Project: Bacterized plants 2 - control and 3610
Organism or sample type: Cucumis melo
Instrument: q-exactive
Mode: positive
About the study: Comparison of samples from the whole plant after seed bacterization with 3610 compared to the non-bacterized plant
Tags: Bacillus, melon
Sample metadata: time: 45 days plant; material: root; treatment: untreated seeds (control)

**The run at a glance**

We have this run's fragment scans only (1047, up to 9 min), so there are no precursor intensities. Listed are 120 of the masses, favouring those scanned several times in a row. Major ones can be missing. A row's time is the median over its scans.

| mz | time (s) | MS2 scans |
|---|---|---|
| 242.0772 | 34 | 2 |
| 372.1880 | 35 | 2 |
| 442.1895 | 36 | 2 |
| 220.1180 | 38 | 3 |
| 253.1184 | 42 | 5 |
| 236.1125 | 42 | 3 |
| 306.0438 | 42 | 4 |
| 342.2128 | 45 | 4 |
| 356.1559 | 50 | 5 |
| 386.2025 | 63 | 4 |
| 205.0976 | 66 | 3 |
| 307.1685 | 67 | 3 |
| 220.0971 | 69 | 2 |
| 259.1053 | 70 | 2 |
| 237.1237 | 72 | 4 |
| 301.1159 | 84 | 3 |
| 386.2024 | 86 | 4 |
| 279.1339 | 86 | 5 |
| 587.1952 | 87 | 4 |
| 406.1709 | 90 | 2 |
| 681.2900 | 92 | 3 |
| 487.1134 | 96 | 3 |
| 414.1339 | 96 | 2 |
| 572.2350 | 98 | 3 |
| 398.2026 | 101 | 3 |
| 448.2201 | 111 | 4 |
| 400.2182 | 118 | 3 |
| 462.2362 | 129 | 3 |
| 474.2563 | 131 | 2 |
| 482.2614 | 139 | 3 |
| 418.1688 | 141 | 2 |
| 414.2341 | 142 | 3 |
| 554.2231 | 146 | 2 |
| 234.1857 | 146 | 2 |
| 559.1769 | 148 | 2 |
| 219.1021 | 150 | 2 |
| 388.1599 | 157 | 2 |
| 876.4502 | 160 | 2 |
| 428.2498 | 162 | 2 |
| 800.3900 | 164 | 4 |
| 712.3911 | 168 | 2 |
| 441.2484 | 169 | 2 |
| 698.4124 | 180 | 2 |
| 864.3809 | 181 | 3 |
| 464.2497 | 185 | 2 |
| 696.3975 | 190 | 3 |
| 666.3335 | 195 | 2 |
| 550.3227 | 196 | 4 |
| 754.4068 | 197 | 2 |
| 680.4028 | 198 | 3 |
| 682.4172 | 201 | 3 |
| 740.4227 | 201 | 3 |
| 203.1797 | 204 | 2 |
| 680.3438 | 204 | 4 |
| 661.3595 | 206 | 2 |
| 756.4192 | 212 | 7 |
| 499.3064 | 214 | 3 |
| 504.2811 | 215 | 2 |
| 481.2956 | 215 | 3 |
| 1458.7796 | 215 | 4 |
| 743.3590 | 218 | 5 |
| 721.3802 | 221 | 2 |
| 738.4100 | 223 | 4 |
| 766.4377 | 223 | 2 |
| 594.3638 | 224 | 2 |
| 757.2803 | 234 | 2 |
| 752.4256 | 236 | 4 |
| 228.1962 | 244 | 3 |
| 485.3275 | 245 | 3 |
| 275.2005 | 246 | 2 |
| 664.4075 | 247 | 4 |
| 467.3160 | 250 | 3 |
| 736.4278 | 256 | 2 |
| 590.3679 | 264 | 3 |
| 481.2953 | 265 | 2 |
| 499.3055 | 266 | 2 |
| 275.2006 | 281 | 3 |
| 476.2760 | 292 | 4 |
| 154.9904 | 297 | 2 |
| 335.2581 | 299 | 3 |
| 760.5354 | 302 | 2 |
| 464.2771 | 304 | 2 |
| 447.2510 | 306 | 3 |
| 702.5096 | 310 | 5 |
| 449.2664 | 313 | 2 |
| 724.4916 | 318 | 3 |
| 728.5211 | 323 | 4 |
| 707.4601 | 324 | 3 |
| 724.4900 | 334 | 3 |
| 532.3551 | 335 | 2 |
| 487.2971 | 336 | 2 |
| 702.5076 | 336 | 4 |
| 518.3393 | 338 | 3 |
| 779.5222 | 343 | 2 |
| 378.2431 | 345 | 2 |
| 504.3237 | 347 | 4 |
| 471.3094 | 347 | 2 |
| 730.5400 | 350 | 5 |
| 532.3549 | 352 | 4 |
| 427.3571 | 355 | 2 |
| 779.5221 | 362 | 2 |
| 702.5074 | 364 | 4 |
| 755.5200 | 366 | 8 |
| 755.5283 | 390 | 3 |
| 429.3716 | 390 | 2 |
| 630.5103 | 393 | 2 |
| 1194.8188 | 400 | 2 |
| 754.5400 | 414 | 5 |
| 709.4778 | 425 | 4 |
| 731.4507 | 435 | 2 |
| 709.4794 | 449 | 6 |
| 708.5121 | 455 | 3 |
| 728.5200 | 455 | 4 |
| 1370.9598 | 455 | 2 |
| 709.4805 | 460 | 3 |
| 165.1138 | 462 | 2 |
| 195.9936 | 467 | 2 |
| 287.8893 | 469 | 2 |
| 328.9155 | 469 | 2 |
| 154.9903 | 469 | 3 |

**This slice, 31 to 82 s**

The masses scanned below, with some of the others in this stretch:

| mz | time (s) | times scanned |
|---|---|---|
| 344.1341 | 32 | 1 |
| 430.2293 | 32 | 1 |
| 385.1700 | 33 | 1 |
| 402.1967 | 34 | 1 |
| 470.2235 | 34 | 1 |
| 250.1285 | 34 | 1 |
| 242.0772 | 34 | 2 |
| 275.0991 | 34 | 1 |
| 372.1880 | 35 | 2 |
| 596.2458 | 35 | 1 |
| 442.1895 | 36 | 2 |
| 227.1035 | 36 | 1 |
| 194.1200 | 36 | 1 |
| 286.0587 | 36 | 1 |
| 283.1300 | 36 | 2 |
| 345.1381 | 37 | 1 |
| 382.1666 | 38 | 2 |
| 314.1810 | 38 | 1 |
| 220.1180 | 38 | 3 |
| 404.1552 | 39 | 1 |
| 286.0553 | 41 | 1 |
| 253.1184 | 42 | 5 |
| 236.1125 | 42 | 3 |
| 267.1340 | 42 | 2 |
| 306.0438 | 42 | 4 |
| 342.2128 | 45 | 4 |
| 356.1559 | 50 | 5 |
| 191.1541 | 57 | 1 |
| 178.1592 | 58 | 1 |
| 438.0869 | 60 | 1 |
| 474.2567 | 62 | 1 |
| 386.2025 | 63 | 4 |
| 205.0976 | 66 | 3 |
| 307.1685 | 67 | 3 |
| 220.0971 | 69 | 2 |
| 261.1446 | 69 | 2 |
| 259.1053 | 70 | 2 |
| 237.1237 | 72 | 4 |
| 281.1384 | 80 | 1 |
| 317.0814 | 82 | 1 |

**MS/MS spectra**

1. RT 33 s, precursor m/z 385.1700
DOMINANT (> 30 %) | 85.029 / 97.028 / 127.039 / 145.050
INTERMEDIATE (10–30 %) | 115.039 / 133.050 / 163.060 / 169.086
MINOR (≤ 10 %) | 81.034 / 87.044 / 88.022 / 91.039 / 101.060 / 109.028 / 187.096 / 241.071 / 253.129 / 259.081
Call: C15H29O11+; most likely C15H28O11 as [M+H]+. No structure assigned. (p = 0.73).
Peak formulas, by exact mass:
  m/z 85.029 C4H5O2+
  m/z 97.028 C5H5O2+
  m/z 109.028 C6H5O2+
  m/z 115.039 C5H7O3+
  m/z 127.039 C6H7O3+
  m/z 133.050 C5H9O4+
  m/z 145.050 C6H9O4+
  m/z 163.060 C6H11O5+
  m/z 169.086 C9H13O3+
  m/z 187.096 C9H15O4+
  m/z 253.129 C10H21O7+

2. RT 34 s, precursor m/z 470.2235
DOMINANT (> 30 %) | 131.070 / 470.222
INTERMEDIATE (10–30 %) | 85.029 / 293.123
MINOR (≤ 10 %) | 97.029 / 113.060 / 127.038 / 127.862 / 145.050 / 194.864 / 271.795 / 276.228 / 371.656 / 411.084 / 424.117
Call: C19H36NO12+; most likely C19H32O12 as [M+NH4]+. No structure assigned. (p = 0.72).
Peak formulas, by exact mass:
  m/z 85.029 C4H5O2+
  m/z 97.029 C5H5O2+
  m/z 113.060 C6H9O2+
  m/z 127.038 C6H7O3+
  m/z 131.070 C6H11O3+
  m/z 145.050 C6H9O4+
  m/z 293.123 C12H21O8+
  m/z 470.222 precursor

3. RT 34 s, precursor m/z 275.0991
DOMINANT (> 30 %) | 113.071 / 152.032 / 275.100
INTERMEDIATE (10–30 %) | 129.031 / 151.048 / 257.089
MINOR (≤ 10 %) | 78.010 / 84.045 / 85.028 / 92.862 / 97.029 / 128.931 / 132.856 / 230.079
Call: Ion formula probably C12H16N2NaO4+. (p = 0.54).
Peak formulas, by exact mass:
  m/z 113.071 C5H9N2O+
  m/z 129.031 C7H6NaO+
  m/z 151.048 C5H8N2NaO2+
  m/z 152.032 C5H7NNaO3+
  m/z 257.089 C12H14N2NaO3+ (H2O lost)
  m/z 275.100 precursor
Candidates for C12H16N2O4 [M+Na]+, with the chance of each:
  0.21 NC(CCC(=O)NCc1ccccc1O)C(=O)O
  0.10 NC(CCC(=O)NCc1ccc(O)cc1)C(=O)O
  0.69 none of these

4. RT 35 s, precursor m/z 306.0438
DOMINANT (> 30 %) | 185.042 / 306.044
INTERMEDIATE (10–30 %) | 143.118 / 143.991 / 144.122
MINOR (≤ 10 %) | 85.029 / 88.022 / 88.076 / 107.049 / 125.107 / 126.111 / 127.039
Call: Likely CN(C)C(=S)SC1OC(CO)C(O)C(O)C1O (C9H17NO5S2, [M+Na]+). (p = 0.72).
Peak formulas, by exact mass:
  m/z 85.029 C4H5O2+
  m/z 88.022 C3H6NS+
  m/z 143.991 C3H7NNaS2+
  m/z 306.044 precursor
Candidates for C9H17NO5S2 [M+Na]+, with the chance of each:
  0.72 CN(C)C(=S)SC1OC(CO)C(O)C(O)C1O
  0.28 none of these

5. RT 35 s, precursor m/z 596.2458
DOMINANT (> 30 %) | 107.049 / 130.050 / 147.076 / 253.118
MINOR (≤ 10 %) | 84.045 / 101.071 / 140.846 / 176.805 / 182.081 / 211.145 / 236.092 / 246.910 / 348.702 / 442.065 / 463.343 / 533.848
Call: By mass alone: 147.076 C5H11N2O3+, 130.050 C5H8NO3+, 107.049 C7H7O+, 84.045 C4H6NO+. Formula candidates: C27H38N3O12+, score 0.16.

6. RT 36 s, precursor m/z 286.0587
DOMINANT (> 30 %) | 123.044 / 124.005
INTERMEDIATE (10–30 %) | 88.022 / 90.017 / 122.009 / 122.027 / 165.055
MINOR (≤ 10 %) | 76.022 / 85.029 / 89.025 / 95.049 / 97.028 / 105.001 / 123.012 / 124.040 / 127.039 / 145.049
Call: Neutral losses: C6H10O5 to 124.005. By mass alone: 123.044 C7H7O2+, 85.029 C4H5O2+.

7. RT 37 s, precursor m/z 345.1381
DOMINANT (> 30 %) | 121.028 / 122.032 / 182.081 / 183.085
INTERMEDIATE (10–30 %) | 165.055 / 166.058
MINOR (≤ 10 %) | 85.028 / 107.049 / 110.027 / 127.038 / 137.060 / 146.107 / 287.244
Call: Ion formula probably C15H22NO8+. The selected precursor is its M+1 isotope peak.

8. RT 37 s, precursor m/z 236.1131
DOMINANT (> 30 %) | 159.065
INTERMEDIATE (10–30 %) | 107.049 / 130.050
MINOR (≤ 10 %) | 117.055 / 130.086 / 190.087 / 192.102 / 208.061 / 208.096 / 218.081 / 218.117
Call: Likely triacetin, CC(=O)OCC(COC(C)=O)OC(C)=O (C9H14O6, [M+NH4]+). (p = 0.88).
Peak formulas, by exact mass:
  m/z 107.049 C7H7O+
  m/z 159.065 C7H11O4+ (C2H7NO2 lost)
Candidates for C9H14O6 [M+NH4]+, with the chance of each:
  0.88 triacetin, CC(=O)OCC(COC(C)=O)OC(C)=O
  0.04 1,1-diacetyloxypropan-2-yl acetate, CC(=O)OC(C)C(OC(C)=O)OC(C)=O
  0.08 none of these

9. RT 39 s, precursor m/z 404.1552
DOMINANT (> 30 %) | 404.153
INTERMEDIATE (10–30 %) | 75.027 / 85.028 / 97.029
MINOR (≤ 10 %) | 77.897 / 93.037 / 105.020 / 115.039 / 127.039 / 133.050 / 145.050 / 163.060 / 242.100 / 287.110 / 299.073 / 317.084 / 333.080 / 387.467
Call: By mass alone: 115.039 C5H7O3+, 97.029 C5H5O2+, 85.028 C4H5O2+. Formula candidates: C21H26NO5S+, score 0.13.

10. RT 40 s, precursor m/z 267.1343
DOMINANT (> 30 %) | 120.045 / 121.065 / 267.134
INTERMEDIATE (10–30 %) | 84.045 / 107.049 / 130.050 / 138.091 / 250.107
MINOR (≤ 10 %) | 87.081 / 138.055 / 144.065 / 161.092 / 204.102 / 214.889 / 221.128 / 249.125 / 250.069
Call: [M+H]+ of C13H18N2O4; best candidate, uncertain: gamma-glutamyltyramine, NC(CCC(=O)NCCc1ccc(O)cc1)C(=O)O. (p = 0.69). Class: Carboxylic acids and derivatives.
Peak formulas, by exact mass:
  m/z 84.045 C4H6NO+
  m/z 107.049 C7H7O+
  m/z 120.045 C7H6NO+
  m/z 121.065 C8H9O+
  m/z 130.050 C5H8NO3+
  m/z 138.091 C8H12NO+
  m/z 144.065 C6H10NO3+
  m/z 221.128 C12H17N2O2+ (CH2O2 lost)
  m/z 249.125 C13H17N2O3+ (H2O lost)
  m/z 250.107 C13H16NO4+ (NH3 lost)
  m/z 267.134 precursor
Candidates for C13H18N2O4 [M+H]+, with the chance of each:
  0.69 gamma-glutamyltyramine, NC(CCC(=O)NCCc1ccc(O)cc1)C(=O)O
  0.03 NC(=O)CCC(NCCc1ccc(O)cc1)C(=O)O
  0.28 none of these

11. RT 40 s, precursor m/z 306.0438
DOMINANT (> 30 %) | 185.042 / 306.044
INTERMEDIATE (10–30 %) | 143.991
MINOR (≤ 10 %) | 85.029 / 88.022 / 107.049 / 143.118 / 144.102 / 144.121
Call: Likely CN(C)C(=S)SC1OC(CO)C(O)C(O)C1O (C9H17NO5S2, [M+Na]+). (p = 0.72).
Peak formulas, by exact mass:
  m/z 88.022 C3H6NS+
  m/z 143.991 C3H7NNaS2+
  m/z 306.044 precursor
Candidates for C9H17NO5S2 [M+Na]+, with the chance of each:
  0.72 CN(C)C(=S)SC1OC(CO)C(O)C(O)C1O
  0.28 none of these

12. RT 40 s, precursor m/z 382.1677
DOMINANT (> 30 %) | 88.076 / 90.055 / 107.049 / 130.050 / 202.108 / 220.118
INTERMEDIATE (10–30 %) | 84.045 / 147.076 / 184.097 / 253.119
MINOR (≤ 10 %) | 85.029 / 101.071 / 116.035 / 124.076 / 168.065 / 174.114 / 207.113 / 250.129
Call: By mass alone: 147.076 C5H11N2O3+, 130.050 C5H8NO3+, 116.035 C4H6NO3+, 107.049 C7H7O+, 101.071 C4H9N2O+, 90.055 C3H8NO2+, 88.076 C4H10NO+, 85.029 C4H5O2+, 84.045 C4H6NO+.

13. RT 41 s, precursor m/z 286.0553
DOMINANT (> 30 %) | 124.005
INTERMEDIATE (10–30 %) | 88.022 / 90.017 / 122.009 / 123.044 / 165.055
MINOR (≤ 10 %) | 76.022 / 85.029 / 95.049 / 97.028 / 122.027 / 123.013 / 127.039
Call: By mass alone: 123.044 C7H7O2+, 85.029 C4H5O2+.

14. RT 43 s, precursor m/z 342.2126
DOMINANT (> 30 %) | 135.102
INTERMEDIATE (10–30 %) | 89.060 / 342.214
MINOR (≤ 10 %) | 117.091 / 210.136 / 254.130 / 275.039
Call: Ion formula probably C14H32NO8+. Another ion of the same compound would help confirm this. (p = 0.58).
Peak formulas, by exact mass:
  m/z 89.060 C4H9O2+
  m/z 117.091 C6H13O2+
  m/z 135.102 C6H15O3+
  m/z 342.214 precursor

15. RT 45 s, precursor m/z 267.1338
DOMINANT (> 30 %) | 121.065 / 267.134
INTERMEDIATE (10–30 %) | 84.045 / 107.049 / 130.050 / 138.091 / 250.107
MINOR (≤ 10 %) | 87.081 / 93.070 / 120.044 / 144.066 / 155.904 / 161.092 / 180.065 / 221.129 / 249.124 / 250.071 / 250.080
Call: Likely gamma-glutamyltyramine, NC(CCC(=O)NCCc1ccc(O)cc1)C(=O)O (C13H18N2O4, [M+H]+). (p = 0.70). Class: Carboxylic acids and derivatives.
Peak formulas, by exact mass:
  m/z 84.045 C4H6NO+
  m/z 107.049 C7H7O+ hydroxybenzyl
  m/z 120.044 C7H6NO+
  m/z 121.065 C8H9O+ (*CCc1ccc(O)cc1)
  m/z 130.050 C5H8NO3+ (*C(=O)CCC(N)C(=O)O)
  m/z 138.091 C8H12NO+ (*NCCc1ccc(O)cc1)
  m/z 144.066 C6H10NO3+
  m/z 161.092 C6H13N2O3+ (*CNC(=O)CCC(N)C(=O)O)
  m/z 221.129 C12H17N2O2+ (CH2O2 lost)
  m/z 250.107 C13H16NO4+ (NH3 lost)
  m/z 267.134 precursor
Candidates for C13H18N2O4 [M+H]+, with the chance of each:
  0.70 gamma-glutamyltyramine, NC(CCC(=O)NCCc1ccc(O)cc1)C(=O)O
  0.03 NC(=O)CCC(NCCc1ccc(O)cc1)C(=O)O
  0.27 none of these

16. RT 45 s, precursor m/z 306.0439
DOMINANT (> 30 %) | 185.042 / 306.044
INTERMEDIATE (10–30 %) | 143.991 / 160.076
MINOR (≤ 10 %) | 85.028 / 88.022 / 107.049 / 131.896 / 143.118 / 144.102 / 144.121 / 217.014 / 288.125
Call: Likely CN(C)C(=S)SC1OC(CO)C(O)C(O)C1O (C9H17NO5S2, [M+Na]+). (p = 0.75).
Peak formulas, by exact mass:
  m/z 88.022 C3H6NS+
  m/z 107.049 C7H7O+
  m/z 143.991 C3H7NNaS2+
  m/z 306.044 precursor
Candidates for C9H17NO5S2 [M+Na]+, with the chance of each:
  0.75 CN(C)C(=S)SC1OC(CO)C(O)C(O)C1O
  0.25 none of these

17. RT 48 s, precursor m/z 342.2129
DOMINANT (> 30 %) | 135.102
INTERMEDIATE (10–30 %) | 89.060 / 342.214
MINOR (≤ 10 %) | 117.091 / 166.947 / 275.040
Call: Ion formula probably C14H32NO8+. Another ion of the same compound would help confirm this. (p = 0.59).
Peak formulas, by exact mass:
  m/z 89.060 C4H9O2+
  m/z 135.102 C6H15O3+
  m/z 342.214 precursor

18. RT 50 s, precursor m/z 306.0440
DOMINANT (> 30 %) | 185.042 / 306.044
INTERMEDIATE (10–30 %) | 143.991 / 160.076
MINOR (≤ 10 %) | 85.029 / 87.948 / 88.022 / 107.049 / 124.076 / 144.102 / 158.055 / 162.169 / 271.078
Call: Likely CN(C)C(=S)SC1OC(CO)C(O)C(O)C1O (C9H17NO5S2, [M+Na]+). (p = 0.74).
Peak formulas, by exact mass:
  m/z 88.022 C3H6NS+
  m/z 143.991 C3H7NNaS2+
  m/z 144.102 C7H14NO2+
  m/z 306.044 precursor
Candidates for C9H17NO5S2 [M+Na]+, with the chance of each:
  0.74 CN(C)C(=S)SC1OC(CO)C(O)C(O)C1O
  0.26 none of these

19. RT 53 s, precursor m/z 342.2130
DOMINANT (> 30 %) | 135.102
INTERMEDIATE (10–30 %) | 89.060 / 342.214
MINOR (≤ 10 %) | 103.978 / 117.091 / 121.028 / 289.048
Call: Formula candidates: C14H32NO8+, score 0.73. Top candidate: [M+NH4]+ of C14H28O8. If C14H32NO8+: assigned ions: 135.102 C6H15O3+, 121.028 C7H5O2+, 117.091 C6H13O2+, 89.060 C4H9O2+.

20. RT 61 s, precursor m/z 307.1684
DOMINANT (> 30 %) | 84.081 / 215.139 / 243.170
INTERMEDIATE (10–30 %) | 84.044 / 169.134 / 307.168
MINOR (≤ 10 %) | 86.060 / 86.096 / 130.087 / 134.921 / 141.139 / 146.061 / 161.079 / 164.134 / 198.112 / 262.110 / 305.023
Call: Formula candidates: C13H27N2O4S+, score 0.62. Top candidate: [M+H]+ of C13H26N2O4S. If C13H27N2O4S+: assigned ions: 262.110 C11H20NO4S+, 243.170 C12H23N2O3+, 215.139 C10H19N2O3+, 169.134 C9H17N2O+, 86.060 C4H8NO+, 84.081 C5H10N+, 84.044 C4H6NO+.

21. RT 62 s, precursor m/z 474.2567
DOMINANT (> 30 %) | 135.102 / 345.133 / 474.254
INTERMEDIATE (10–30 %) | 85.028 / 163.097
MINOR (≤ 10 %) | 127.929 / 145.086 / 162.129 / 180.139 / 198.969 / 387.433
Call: By mass alone: 145.086 C7H13O3+, 135.102 C6H15O3+, 85.028 C4H5O2+.

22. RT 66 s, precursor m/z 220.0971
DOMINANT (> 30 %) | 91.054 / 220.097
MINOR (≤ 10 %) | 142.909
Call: Ion formula probably C12H14NO3+. A better scan would help confirm this. (p = 0.89).
Peak formulas, by exact mass:
  m/z 91.054 C7H7+
  m/z 220.097 precursor

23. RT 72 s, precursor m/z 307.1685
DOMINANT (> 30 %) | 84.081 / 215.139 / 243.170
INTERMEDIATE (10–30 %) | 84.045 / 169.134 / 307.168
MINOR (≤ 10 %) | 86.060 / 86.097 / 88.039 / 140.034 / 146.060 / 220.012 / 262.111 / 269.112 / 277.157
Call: Formula candidates: C13H27N2O4S+, score 0.66. Top candidate: [M+H]+ of C13H26N2O4S. If C13H27N2O4S+: peaks explained: 243.170 C12H23N2O3+, 215.139 C10H19N2O3+, 169.134 C9H17N2O+, 86.060 C4H8NO+, 84.081 C5H10N+, 84.045 C4H6NO+.

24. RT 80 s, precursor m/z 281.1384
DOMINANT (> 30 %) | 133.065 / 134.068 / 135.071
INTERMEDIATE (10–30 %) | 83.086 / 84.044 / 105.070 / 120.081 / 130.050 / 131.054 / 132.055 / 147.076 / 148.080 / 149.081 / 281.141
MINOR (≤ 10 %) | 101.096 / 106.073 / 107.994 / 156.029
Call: By mass alone: 147.076 C5H11N2O3+, 130.050 C5H8NO3+, 120.081 C8H10N+, 105.070 C8H9+, 101.096 C6H13O+, 84.044 C4H6NO+, 83.086 C6H11+.

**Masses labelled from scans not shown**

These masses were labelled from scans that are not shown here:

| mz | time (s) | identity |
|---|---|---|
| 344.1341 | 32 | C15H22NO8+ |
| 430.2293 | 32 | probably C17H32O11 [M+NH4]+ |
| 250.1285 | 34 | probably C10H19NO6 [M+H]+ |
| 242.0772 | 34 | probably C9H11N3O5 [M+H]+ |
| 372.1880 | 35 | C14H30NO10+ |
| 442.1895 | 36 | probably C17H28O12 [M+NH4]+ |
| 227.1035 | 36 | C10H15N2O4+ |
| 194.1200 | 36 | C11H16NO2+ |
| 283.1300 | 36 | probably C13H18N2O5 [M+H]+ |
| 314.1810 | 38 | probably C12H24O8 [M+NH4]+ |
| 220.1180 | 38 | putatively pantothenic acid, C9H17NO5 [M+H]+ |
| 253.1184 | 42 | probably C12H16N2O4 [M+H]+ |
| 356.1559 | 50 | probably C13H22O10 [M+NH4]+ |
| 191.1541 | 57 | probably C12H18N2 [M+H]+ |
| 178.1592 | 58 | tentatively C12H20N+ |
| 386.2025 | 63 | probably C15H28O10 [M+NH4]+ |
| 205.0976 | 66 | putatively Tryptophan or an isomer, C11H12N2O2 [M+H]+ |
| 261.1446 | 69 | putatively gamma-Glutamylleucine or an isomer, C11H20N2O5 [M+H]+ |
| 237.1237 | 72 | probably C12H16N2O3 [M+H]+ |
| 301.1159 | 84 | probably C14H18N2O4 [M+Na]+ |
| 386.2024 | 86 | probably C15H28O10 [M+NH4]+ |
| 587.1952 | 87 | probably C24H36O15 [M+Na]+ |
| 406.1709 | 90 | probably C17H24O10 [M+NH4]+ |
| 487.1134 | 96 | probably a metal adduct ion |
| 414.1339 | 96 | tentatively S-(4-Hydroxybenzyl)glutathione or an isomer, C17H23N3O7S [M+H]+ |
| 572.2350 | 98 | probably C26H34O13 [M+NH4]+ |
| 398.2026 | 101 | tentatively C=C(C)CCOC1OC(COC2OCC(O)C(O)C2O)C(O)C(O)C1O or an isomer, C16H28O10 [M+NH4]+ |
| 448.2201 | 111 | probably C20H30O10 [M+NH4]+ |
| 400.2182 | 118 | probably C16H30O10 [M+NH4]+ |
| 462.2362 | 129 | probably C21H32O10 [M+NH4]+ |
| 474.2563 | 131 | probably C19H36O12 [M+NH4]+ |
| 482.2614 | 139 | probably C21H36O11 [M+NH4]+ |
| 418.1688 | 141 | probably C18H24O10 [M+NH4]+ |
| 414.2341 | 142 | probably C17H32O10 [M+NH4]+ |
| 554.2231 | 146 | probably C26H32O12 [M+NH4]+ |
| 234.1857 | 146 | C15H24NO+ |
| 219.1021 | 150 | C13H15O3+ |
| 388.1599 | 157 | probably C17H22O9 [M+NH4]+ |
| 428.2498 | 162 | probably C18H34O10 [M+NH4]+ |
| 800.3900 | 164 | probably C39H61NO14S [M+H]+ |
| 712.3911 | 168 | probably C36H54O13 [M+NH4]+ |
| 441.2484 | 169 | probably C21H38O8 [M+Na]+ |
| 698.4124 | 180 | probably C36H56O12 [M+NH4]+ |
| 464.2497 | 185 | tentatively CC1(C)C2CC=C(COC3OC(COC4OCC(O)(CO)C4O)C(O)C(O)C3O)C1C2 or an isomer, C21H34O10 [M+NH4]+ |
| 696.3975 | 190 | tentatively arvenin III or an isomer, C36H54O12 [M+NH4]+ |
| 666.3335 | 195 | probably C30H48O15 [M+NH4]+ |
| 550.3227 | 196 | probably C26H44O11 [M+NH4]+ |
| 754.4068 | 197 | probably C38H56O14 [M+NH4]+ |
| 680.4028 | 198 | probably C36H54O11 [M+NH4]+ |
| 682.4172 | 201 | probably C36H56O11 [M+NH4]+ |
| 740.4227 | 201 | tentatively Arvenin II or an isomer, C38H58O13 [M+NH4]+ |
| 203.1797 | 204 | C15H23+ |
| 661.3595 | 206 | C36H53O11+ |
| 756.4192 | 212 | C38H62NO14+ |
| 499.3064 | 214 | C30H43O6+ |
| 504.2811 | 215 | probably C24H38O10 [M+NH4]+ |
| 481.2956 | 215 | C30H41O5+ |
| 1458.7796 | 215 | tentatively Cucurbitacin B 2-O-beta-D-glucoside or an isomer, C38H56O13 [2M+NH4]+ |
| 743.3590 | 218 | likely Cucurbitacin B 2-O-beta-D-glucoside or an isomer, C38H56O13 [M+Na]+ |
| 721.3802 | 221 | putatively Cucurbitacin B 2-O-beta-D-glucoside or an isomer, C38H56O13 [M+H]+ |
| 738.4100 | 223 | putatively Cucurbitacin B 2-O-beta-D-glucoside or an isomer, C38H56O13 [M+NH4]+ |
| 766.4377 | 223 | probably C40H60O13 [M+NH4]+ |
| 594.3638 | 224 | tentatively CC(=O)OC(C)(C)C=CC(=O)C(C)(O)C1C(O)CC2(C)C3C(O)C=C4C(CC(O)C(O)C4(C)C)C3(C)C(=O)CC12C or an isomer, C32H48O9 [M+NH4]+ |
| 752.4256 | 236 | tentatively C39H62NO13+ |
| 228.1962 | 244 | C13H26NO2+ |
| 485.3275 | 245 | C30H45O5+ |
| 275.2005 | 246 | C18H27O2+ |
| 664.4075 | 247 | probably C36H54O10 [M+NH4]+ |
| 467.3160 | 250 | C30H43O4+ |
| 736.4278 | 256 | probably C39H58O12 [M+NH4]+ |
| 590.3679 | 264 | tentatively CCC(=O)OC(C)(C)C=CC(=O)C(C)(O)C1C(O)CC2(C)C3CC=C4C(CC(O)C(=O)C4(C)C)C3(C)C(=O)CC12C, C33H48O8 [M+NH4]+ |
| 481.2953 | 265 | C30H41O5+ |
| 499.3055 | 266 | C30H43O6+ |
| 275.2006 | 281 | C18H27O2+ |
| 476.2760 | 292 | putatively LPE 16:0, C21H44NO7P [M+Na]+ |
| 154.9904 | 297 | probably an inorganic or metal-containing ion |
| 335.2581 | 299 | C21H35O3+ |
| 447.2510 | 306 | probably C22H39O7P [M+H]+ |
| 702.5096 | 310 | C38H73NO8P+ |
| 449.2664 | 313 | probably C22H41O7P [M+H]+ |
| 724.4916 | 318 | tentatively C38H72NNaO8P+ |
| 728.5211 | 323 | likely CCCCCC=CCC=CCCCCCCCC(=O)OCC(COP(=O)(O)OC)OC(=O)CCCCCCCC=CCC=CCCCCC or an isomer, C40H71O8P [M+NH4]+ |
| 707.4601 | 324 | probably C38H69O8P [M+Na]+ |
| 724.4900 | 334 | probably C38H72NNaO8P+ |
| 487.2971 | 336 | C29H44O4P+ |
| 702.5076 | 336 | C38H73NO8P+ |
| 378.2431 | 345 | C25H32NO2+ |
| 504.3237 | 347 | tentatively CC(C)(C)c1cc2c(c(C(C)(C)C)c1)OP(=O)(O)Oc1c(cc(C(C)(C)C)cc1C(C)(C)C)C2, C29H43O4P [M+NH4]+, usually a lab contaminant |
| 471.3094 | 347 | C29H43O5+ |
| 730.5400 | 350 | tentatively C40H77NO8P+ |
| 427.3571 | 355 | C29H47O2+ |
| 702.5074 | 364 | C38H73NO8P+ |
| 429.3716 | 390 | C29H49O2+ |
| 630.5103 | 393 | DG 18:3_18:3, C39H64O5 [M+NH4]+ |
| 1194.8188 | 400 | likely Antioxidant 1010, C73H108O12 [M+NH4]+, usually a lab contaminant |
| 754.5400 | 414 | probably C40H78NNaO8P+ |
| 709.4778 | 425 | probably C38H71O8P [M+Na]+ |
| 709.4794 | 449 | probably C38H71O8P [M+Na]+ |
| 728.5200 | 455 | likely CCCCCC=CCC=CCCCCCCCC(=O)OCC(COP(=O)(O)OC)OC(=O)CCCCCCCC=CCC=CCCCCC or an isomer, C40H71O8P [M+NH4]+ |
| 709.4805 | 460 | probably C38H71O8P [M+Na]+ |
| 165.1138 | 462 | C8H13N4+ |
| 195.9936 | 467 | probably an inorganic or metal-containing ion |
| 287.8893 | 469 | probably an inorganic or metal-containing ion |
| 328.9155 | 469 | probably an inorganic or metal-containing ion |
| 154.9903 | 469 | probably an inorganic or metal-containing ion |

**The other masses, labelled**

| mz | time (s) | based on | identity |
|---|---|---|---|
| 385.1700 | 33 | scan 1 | probably C15H28O11 [M+H]+ |
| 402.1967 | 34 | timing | probably [M+NH4]+ of the molecule that gives 385.1700 (C15H28O11) |
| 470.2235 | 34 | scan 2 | probably C19H32O12 [M+NH4]+ |
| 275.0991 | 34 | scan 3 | tentatively C12H16N2NaO4+ |
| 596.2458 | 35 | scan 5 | unassigned |
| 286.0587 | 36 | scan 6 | unassigned |
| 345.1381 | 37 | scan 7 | perhaps an isotope peak of C15H22NO8+ |
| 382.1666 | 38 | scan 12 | unassigned |
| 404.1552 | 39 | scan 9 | unassigned |
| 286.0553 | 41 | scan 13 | unassigned |
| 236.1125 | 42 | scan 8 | likely triacetin, C9H14O6 [M+NH4]+ |
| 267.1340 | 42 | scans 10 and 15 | likely gamma-glutamyltyramine, C13H18N2O4 [M+H]+ |
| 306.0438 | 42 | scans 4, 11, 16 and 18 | likely CN(C)C(=S)SC1OC(CO)C(O)C(O)C1O, C9H17NO5S2 [M+Na]+ |
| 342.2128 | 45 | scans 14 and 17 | tentatively C14H32NO8+ |
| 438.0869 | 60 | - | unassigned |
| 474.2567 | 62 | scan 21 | unassigned |
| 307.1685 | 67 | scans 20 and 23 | unassigned |
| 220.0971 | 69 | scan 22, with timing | probably [M+H-NH3]+ of the molecule that gives 237.1237 (C12H16N2O3) |
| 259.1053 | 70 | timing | probably [M+Na]+ of the molecule that gives 237.1237 (C12H16N2O3) |
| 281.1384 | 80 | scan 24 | unassigned |
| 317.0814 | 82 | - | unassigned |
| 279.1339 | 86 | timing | probably [M+H]+ of the molecule that gives 301.1159 (C14H18N2O4) |
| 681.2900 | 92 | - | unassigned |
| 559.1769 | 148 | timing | probably [M+Na]+ of the molecule that gives 554.2231 (C26H32O12) |
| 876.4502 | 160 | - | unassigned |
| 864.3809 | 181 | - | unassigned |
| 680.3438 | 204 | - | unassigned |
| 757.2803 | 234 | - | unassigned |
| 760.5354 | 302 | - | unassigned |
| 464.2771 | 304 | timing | probably [M+NH4]+ of the molecule that gives 447.2510 (C22H39O7P) |
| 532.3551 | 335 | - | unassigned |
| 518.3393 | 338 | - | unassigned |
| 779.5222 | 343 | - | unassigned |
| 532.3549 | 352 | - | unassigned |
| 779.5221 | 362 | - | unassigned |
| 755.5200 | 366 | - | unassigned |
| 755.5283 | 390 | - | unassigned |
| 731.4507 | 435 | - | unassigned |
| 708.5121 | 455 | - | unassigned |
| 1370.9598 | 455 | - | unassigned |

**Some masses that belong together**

- At 33 s, 2 masses probably come from one molecule, C15H28O11: 385.1700 [M+H]+ and 402.1967 [M+NH4]+.
- At 72 s, 3 masses probably come from one molecule, C12H16N2O3: 237.1237 [M+H]+, 259.1053 [M+Na]+ and 220.0971 [M+H-NH3]+.
- At 84 s, 2 masses probably come from one molecule, C14H18N2O4: 301.1159 [M+Na]+ and 279.1339 [M+H]+.
- At 146 s, 2 masses probably come from one molecule, C26H32O12: 554.2231 [M+NH4]+ and 559.1769 [M+Na]+.
- At 306 s, 2 masses probably come from one molecule, C22H39O7P: 447.2510 [M+H]+ and 464.2771 [M+NH4]+.